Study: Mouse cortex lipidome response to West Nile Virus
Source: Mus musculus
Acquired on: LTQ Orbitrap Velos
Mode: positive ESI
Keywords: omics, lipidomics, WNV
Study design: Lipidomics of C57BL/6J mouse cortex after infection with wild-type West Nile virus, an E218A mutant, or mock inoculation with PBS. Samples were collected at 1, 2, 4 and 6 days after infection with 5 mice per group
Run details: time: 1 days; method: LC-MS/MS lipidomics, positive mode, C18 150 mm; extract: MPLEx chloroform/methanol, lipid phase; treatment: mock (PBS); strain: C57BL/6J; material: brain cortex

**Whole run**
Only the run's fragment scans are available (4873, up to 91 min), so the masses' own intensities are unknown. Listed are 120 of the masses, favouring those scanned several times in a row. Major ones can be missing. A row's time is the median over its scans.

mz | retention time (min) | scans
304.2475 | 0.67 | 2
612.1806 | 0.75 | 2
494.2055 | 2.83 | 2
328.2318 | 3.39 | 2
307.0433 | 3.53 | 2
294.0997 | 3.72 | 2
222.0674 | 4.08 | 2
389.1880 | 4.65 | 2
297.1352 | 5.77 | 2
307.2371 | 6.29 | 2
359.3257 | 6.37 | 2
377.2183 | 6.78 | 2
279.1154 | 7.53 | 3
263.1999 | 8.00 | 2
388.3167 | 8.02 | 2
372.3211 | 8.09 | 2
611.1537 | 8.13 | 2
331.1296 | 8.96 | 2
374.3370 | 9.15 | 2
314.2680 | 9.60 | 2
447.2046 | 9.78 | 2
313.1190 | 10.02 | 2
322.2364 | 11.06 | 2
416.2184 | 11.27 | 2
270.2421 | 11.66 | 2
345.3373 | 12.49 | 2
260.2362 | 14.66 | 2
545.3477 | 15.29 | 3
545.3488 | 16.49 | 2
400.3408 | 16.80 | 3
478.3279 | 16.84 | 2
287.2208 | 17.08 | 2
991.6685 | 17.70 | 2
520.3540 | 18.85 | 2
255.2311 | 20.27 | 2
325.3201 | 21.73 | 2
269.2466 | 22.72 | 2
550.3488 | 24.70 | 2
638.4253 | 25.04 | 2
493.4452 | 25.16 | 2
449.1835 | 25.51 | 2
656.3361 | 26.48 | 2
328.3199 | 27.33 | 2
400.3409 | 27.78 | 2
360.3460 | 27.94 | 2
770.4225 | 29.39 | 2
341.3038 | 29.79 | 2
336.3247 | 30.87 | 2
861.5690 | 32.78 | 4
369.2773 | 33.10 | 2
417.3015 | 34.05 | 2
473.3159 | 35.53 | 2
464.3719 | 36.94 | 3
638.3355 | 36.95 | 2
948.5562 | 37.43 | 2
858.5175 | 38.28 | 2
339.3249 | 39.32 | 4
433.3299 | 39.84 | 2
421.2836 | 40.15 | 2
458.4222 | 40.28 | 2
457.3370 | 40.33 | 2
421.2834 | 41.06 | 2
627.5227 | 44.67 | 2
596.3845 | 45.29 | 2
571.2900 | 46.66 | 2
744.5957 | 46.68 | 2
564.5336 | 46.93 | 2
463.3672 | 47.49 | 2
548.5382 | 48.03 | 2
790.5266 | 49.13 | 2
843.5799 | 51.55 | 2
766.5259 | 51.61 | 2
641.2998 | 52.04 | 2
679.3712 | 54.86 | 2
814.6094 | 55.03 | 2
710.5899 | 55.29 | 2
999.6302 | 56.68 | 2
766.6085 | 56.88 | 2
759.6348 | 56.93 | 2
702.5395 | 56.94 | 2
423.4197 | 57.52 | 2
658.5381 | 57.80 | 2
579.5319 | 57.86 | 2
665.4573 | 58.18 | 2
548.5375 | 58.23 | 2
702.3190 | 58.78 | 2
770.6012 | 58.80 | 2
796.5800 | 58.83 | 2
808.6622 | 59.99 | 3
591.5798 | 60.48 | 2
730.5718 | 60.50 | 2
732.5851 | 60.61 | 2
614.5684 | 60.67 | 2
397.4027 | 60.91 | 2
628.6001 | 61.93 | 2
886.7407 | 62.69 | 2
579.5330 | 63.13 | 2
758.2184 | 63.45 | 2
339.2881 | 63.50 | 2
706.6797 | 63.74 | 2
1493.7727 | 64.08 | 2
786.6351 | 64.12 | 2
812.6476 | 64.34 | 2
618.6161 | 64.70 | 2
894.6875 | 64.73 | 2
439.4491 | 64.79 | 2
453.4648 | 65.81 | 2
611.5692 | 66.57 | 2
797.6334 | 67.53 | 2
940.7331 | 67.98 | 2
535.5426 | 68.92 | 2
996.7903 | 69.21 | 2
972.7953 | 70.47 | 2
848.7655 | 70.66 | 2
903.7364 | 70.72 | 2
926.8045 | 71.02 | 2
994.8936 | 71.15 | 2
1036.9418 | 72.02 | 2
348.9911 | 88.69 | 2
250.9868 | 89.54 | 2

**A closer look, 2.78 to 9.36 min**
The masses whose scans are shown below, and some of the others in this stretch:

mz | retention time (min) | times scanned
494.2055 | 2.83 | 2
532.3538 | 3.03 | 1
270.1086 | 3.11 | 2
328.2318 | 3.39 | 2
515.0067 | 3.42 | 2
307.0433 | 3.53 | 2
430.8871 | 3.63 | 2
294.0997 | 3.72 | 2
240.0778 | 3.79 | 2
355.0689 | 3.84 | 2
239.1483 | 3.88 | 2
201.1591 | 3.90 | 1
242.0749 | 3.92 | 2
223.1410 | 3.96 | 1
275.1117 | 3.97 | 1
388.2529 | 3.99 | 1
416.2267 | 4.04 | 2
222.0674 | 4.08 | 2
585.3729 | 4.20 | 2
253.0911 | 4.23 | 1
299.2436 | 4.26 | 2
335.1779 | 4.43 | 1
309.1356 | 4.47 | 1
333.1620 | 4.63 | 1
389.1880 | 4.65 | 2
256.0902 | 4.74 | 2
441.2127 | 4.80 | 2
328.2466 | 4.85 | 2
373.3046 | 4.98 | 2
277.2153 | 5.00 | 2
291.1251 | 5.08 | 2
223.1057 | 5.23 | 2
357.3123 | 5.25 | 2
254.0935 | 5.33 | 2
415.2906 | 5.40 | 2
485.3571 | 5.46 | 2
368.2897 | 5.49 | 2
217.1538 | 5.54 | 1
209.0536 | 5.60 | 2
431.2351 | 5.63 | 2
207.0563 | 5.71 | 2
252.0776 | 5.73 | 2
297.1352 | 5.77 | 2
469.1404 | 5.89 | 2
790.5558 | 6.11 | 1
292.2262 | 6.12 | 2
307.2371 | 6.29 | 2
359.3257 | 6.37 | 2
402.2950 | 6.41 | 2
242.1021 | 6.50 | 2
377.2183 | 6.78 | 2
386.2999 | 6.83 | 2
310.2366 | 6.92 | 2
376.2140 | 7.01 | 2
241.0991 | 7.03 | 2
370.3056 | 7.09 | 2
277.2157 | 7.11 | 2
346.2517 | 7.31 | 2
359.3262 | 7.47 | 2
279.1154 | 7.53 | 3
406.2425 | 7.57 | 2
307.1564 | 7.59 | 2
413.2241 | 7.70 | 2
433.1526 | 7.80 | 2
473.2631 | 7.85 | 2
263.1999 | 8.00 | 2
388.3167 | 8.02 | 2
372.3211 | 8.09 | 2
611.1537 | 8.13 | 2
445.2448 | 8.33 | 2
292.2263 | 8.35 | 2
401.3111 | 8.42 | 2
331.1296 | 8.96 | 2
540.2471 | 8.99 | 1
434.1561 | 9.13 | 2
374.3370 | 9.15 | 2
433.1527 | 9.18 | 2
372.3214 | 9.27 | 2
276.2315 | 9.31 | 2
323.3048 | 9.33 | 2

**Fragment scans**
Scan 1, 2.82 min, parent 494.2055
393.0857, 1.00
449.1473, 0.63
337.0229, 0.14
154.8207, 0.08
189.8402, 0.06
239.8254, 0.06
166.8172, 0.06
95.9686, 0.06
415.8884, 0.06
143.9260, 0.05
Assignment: Candidate ion formulas, none certain: C30H28N3O4+, score 0.19.

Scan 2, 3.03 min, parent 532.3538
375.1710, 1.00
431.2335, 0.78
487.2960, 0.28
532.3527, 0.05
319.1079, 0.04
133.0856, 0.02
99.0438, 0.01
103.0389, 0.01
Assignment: Mass differences fit C2H7N to 487.2960. Candidate ion formulas, none certain: C31H51NO4P+, score 0.74. If right, neutral C31H50NO4P, [M+H]+. If C31H51NO4P+: fragment formulas: 487.2960 C29H44O4P+, 431.2335 C25H36O4P+, 375.1710 C21H28O4P+, 319.1079 C17H20O4P+.

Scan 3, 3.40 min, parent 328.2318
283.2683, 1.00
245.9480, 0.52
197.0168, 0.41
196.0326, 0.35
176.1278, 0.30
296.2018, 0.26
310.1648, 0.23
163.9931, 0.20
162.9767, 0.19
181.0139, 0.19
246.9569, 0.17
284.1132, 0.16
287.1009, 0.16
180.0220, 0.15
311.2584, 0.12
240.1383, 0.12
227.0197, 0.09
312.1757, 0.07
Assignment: Ion formula probably C14H34NO7+. This scan alone may not settle the call. Some main peaks are unassigned, so the spectrum may be mixed.

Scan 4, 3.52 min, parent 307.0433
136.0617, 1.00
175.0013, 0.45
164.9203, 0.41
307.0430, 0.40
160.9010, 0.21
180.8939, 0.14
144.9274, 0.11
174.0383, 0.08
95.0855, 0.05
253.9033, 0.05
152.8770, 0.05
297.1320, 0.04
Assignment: Ion formula probably C14H11O8+. This scan alone may not settle the call. Some main peaks are unassigned, so the spectrum may be mixed.

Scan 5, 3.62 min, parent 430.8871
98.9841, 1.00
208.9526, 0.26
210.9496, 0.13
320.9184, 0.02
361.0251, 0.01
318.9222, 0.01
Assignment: Reads as inorganic or metal-containing ion.

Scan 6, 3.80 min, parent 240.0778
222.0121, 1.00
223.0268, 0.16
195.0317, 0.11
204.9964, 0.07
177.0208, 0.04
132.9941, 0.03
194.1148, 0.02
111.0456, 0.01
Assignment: Composition C12H15ClNO2+; not identified further. This scan alone may not settle the call. Some main peaks are unassigned, so the spectrum may be mixed.

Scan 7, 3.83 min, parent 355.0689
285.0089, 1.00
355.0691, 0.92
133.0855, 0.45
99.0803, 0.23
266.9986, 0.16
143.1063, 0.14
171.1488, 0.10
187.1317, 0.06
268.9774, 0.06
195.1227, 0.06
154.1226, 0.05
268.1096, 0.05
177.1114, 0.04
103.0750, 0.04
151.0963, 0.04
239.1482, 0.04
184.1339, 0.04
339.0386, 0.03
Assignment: Reads as siloxane background ion. This scan alone may not settle the call.

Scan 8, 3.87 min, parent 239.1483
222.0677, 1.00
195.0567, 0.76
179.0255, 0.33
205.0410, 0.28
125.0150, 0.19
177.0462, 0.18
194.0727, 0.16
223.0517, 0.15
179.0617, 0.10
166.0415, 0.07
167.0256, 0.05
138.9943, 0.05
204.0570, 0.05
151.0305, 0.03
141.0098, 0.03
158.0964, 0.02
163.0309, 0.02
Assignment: Composition C10H23O6+; not identified further. This scan alone may not settle the call. Some main peaks are unassigned, so the spectrum may be mixed.

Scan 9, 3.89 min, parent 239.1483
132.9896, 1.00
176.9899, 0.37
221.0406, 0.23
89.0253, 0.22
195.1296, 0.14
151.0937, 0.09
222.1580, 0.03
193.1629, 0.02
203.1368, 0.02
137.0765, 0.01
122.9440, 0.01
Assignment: Composition C10H23O6+; not identified further. This scan alone may not settle the call. Some main peaks are unassigned, so the spectrum may be mixed.

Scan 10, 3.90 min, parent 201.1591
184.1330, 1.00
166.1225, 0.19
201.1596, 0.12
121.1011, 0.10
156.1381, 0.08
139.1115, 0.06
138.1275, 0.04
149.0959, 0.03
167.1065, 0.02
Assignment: [M+H]+ of C10H20N2O2; a weak lead is decanediamide, NC(=O)CCCCCCCCC(N)=O or something close to it. Class: Fatty Acyls.
Assigned peaks:
  m/z 121.1011 C9H13+
  m/z 139.1115 C9H15O+
  m/z 156.1381 C9H18NO+
  m/z 166.1225 C10H16NO+
  m/z 184.1330 C10H18NO2+
  m/z 201.1596 C10H21N2O2+ precursor
Ranked candidates for C10H20N2O2 [M+H]+:
  decanediamide, NC(=O)CCCCCCCCC(N)=O (0.37)
  2-methylnonanediamide, CC(CCCCCCC(N)=O)C(N)=O (0.03)
  something else (0.60)

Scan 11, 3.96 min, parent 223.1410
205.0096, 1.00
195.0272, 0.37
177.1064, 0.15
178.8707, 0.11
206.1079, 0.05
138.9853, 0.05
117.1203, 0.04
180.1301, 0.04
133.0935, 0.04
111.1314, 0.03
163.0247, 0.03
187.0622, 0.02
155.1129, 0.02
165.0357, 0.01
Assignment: Comes out with scan 10, and together they fit one molecule, C10H20N2O2, as [M+H]+ there and [M+Na]+ here. That would make the ion C10H20N2NaO2+.

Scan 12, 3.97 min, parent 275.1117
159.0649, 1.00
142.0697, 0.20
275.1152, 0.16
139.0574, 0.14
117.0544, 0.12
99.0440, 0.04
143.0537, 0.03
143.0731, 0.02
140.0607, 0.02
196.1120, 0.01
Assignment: Ion formula probably C12H19O7+.
Assigned peaks:
  m/z 117.0544 C5H9O3+
  m/z 159.0649 C7H11O4+
  m/z 275.1152 C12H19O7+ precursor
Ranked candidates for C12H18O7 [M+H]+:
  2,3-diacetyloxypropyl 4-oxopentanoate, CC(=O)CCC(=O)OCC(COC(C)=O)OC(C)=O (0.11)
  CC(=O)CCC(=O)OC(COC(C)=O)COC(C)=O (in silico) (0.05)
  something else (0.84)

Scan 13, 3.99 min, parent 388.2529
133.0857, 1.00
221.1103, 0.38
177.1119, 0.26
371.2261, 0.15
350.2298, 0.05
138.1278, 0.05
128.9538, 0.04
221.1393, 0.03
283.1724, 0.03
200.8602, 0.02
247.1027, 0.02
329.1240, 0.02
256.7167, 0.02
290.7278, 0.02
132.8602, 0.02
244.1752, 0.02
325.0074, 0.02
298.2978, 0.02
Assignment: Mass differences fit NH3 to 371.2261. By mass alone: 133.0857 C6H13O3+. Possible markers: 133.0857 (polyethylene glycol unit).

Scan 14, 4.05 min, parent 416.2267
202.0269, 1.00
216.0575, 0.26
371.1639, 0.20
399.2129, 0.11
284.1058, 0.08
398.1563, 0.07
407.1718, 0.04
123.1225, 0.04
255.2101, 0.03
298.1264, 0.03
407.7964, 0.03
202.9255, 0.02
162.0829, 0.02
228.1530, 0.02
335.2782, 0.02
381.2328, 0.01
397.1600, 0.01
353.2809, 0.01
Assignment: Composition C20H34NO8+; not identified further. This scan alone may not settle the call.
Assigned peaks:
  m/z 202.0269 C11H6O4+•

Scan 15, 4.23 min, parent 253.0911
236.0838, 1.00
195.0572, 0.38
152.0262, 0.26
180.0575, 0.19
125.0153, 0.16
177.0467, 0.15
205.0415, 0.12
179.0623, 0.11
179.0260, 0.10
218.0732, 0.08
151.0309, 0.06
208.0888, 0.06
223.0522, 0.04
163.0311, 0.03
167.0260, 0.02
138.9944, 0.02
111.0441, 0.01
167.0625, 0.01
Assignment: Reads as calcium adduct ion (CaC10H19N3S+).

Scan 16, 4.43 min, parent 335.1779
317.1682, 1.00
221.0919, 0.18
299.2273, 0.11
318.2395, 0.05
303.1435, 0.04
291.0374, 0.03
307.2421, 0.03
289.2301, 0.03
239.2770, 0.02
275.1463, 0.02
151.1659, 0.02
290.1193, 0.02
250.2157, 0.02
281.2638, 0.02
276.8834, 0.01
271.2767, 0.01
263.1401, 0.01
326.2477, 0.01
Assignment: Ion formula probably C18H27N2O2S+.
Assigned peaks:
  m/z 317.1682 C18H25N2OS+

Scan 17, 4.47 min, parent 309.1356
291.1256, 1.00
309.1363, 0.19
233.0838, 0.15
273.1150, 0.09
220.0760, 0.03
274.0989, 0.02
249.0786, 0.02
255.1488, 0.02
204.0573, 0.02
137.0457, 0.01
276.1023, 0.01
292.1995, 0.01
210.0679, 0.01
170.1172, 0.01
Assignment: C16H22ClN2O2+; most likely C16H21ClN2O2 as [M+H]+. No structure assigned.
Assigned peaks:
  m/z 233.0838 C13H14ClN2+
  m/z 273.1150 C16H18ClN2+
  m/z 291.1256 C16H20ClN2O+
  m/z 309.1363 C16H22ClN2O2+ precursor

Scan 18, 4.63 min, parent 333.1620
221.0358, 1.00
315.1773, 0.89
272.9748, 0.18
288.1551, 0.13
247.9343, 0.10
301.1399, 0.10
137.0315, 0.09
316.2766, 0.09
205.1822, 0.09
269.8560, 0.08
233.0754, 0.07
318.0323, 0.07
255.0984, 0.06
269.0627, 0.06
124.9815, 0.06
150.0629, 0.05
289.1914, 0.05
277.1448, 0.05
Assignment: Ion formula probably C18H25N2O2S+.

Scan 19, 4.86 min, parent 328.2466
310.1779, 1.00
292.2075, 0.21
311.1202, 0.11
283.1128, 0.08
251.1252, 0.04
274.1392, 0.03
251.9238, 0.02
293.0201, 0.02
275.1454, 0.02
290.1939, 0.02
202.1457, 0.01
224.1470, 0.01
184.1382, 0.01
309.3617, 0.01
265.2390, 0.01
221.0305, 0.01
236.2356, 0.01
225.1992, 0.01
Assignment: Composition C18H34NO4+; not identified further. This scan alone may not settle the call. Some main peaks are unassigned, so the spectrum may be mixed.

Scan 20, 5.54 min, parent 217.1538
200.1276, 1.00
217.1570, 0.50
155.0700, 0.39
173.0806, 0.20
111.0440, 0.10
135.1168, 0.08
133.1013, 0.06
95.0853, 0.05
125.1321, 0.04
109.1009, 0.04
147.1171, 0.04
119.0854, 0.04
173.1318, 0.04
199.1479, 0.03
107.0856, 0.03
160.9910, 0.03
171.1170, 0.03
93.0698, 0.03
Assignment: Mass differences fit NH3 to 200.1276. Candidate ion formulas, none certain: C10H21N2O3+, score 0.69. If right, neutral C10H20N2O3, [M+H]+. If C10H21N2O3+: fragments: 200.1276 C10H18NO3+, 125.1321 C9H17+, 111.0440 C6H7O2+, 109.1009 C8H13+, 95.0853 C7H11+.

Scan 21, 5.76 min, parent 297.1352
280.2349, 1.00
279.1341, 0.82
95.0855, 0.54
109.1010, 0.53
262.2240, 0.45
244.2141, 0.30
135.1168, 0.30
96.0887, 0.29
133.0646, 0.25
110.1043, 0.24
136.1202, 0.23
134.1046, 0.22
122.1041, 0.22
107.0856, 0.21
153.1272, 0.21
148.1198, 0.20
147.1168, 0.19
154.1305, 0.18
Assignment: By mass alone: 153.1272 C10H17O+, 147.1168 C11H15+, 135.1168 C10H15+, 109.1010 C8H13+, 107.0856 C8H11+, 95.0855 C7H11+.

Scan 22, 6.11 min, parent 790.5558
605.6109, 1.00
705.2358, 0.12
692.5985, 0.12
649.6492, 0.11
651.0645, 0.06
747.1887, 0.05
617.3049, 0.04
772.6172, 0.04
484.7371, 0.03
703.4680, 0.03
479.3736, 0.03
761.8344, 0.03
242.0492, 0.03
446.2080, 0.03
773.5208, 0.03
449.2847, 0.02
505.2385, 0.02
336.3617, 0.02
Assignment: Ion formula probably C42H81NO10P+.

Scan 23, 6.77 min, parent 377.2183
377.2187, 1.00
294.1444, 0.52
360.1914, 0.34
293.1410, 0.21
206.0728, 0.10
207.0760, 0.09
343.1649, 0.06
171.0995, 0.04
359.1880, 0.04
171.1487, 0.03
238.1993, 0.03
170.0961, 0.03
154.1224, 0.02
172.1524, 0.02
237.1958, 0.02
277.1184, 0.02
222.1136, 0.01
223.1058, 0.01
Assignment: By mass alone: 170.0961 C12H12N+. Candidate ion formulas, none certain: C19H29N4O4+, score 0.44.

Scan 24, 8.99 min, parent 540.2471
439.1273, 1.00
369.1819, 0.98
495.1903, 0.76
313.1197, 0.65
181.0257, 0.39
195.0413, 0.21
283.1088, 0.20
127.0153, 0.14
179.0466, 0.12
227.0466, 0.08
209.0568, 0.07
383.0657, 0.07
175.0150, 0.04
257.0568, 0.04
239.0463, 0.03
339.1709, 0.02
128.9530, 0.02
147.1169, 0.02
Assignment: Mass differences fit C2H7N to 495.1903. Candidate ion formulas, none certain: C23H44NO9P2+, score 0.16.

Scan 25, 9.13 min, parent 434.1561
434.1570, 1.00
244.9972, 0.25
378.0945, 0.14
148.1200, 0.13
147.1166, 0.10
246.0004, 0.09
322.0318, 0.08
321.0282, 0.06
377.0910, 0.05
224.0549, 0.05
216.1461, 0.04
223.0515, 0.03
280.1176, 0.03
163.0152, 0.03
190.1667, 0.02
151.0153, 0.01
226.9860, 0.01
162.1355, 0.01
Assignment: Mass differences fit C4H8 to 378.0945. By mass alone: 147.1166 C11H15+.

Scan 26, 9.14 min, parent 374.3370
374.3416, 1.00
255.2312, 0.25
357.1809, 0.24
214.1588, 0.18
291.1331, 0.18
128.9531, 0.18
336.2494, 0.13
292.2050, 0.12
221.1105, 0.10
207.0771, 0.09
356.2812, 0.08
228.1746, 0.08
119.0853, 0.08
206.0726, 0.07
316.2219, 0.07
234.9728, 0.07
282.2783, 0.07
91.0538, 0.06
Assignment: By mass alone: 119.0853 C9H11+, 91.0538 C7H7+. Possible markers: 91.0538 (benzyl or tropylium).

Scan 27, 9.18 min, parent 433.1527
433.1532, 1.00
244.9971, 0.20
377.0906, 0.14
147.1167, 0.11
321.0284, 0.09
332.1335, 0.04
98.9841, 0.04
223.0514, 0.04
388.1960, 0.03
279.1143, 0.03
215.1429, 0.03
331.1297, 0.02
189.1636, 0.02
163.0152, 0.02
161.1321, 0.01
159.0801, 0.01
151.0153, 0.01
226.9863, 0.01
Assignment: Mass differences fit C4H8 to 377.0906. By mass alone: 161.1321 C12H17+, 147.1167 C11H15+. Candidate ion formulas, none certain: C24H27NaO4P+, score 0.14.

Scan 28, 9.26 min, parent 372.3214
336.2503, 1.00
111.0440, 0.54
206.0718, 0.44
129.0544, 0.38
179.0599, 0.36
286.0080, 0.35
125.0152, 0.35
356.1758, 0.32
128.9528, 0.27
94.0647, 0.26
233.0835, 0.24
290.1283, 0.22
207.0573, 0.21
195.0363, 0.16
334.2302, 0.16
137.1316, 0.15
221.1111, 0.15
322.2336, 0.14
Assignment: By mass alone: 129.0544 C6H9O3+, 111.0440 C6H7O2+, 94.0647 C6H8N+.

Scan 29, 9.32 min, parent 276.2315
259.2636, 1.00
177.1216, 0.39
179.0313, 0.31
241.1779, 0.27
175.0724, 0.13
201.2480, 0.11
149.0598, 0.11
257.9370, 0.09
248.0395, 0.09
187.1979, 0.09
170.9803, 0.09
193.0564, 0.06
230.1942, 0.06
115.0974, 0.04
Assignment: Composition C18H30NO+; not identified further. This scan alone may not settle the call. Some main peaks are unassigned, so the spectrum may be mixed.

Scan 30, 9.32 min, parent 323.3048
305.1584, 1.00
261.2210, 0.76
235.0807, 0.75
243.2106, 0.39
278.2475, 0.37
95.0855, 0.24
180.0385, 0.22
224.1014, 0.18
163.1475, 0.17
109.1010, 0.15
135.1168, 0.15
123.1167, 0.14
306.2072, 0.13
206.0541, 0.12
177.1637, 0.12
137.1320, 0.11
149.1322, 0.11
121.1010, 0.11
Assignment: Mass differences fit C2H7N to 278.2475. By mass alone: 163.1475 C12H19+, 149.1322 C11H17+, 137.1320 C10H17+, 135.1168 C10H15+, 123.1167 C9H15+, 121.1010 C9H13+, 109.1010 C8H13+, 95.0855 C7H11+.

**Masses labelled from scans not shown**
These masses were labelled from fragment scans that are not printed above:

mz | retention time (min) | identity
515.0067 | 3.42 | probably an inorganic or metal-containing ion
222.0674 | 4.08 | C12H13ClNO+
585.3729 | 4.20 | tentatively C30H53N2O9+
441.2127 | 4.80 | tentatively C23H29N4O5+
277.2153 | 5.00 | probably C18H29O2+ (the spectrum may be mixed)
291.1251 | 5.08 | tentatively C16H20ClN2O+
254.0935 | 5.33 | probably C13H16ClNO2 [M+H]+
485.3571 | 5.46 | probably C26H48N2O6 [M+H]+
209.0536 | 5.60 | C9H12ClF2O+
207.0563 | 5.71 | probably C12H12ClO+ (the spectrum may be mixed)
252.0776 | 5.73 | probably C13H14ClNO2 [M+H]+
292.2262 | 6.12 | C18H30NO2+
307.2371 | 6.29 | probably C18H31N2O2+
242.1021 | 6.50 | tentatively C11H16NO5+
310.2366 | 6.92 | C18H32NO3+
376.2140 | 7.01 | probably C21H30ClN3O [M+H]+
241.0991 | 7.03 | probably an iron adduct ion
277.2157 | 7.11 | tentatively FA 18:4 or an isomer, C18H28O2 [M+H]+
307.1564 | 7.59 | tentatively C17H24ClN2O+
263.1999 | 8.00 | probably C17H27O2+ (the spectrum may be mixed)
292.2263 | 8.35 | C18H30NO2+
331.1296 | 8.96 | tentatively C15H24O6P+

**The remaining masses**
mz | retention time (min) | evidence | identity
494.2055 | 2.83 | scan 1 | unlabelled
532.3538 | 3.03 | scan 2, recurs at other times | unlabelled (perhaps background, or a peak's tail)
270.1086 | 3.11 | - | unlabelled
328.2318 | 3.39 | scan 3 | tentatively C14H34NO7+ (the spectrum may be mixed)
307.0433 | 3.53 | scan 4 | tentatively C14H11O8+ (the spectrum may be mixed)
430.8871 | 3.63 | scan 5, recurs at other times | probably an inorganic or metal-containing ion (perhaps background, or a peak's tail)
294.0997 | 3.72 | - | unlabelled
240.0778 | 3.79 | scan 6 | probably C12H15ClNO2+ (the spectrum may be mixed)
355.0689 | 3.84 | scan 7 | probably a siloxane background ion
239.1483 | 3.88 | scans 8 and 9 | probably C10H23O6+ (the spectrum may be mixed)
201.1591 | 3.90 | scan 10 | tentatively decanediamide or an isomer, C10H20N2O2 [M+H]+
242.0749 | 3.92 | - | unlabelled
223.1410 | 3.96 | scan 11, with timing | probably [M+Na]+ of the molecule that gives 201.1591 (tentatively decanediamide or an isomer)
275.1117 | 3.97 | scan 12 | tentatively C12H19O7+
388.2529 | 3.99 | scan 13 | unlabelled
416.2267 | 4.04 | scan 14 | probably C20H34NO8+
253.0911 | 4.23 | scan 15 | probably a calcium adduct ion
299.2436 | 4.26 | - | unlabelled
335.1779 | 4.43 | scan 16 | tentatively C18H27N2O2S+
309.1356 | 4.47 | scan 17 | probably C16H21ClN2O2 [M+H]+
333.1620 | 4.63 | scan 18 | tentatively C18H25N2O2S+
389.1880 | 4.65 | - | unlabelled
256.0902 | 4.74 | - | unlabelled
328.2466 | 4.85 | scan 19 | probably C18H34NO4+ (the spectrum may be mixed)
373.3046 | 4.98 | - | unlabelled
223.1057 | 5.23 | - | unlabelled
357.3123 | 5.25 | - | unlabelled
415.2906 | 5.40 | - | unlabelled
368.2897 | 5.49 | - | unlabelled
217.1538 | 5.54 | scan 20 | unlabelled
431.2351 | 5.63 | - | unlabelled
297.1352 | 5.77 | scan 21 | unlabelled
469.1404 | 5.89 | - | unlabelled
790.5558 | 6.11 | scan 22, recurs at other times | tentatively C42H81NO10P+ (perhaps background, or a peak's tail)
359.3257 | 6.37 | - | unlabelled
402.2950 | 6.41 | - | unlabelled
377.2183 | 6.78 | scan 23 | unlabelled
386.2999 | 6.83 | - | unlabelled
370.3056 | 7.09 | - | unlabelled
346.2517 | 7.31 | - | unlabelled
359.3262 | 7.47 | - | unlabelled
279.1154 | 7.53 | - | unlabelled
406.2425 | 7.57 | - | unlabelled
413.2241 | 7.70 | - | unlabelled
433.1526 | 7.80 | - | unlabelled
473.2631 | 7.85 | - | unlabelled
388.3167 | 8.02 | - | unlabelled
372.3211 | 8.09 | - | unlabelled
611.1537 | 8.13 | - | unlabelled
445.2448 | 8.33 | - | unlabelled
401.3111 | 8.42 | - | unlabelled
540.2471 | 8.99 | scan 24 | unlabelled
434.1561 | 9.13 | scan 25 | unlabelled
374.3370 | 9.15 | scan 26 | unlabelled
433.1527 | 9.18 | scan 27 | unlabelled
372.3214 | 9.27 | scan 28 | unlabelled
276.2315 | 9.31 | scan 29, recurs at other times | probably C18H30NO+ (the spectrum may be mixed) (perhaps background, or a peak's tail)
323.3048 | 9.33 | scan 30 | unlabelled

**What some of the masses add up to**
- At 3.90 min, 2 masses probably come from one molecule, tentatively decanediamide or an isomer (C10H20N2O2): 201.1591 [M+H]+ and 223.1410 [M+Na]+.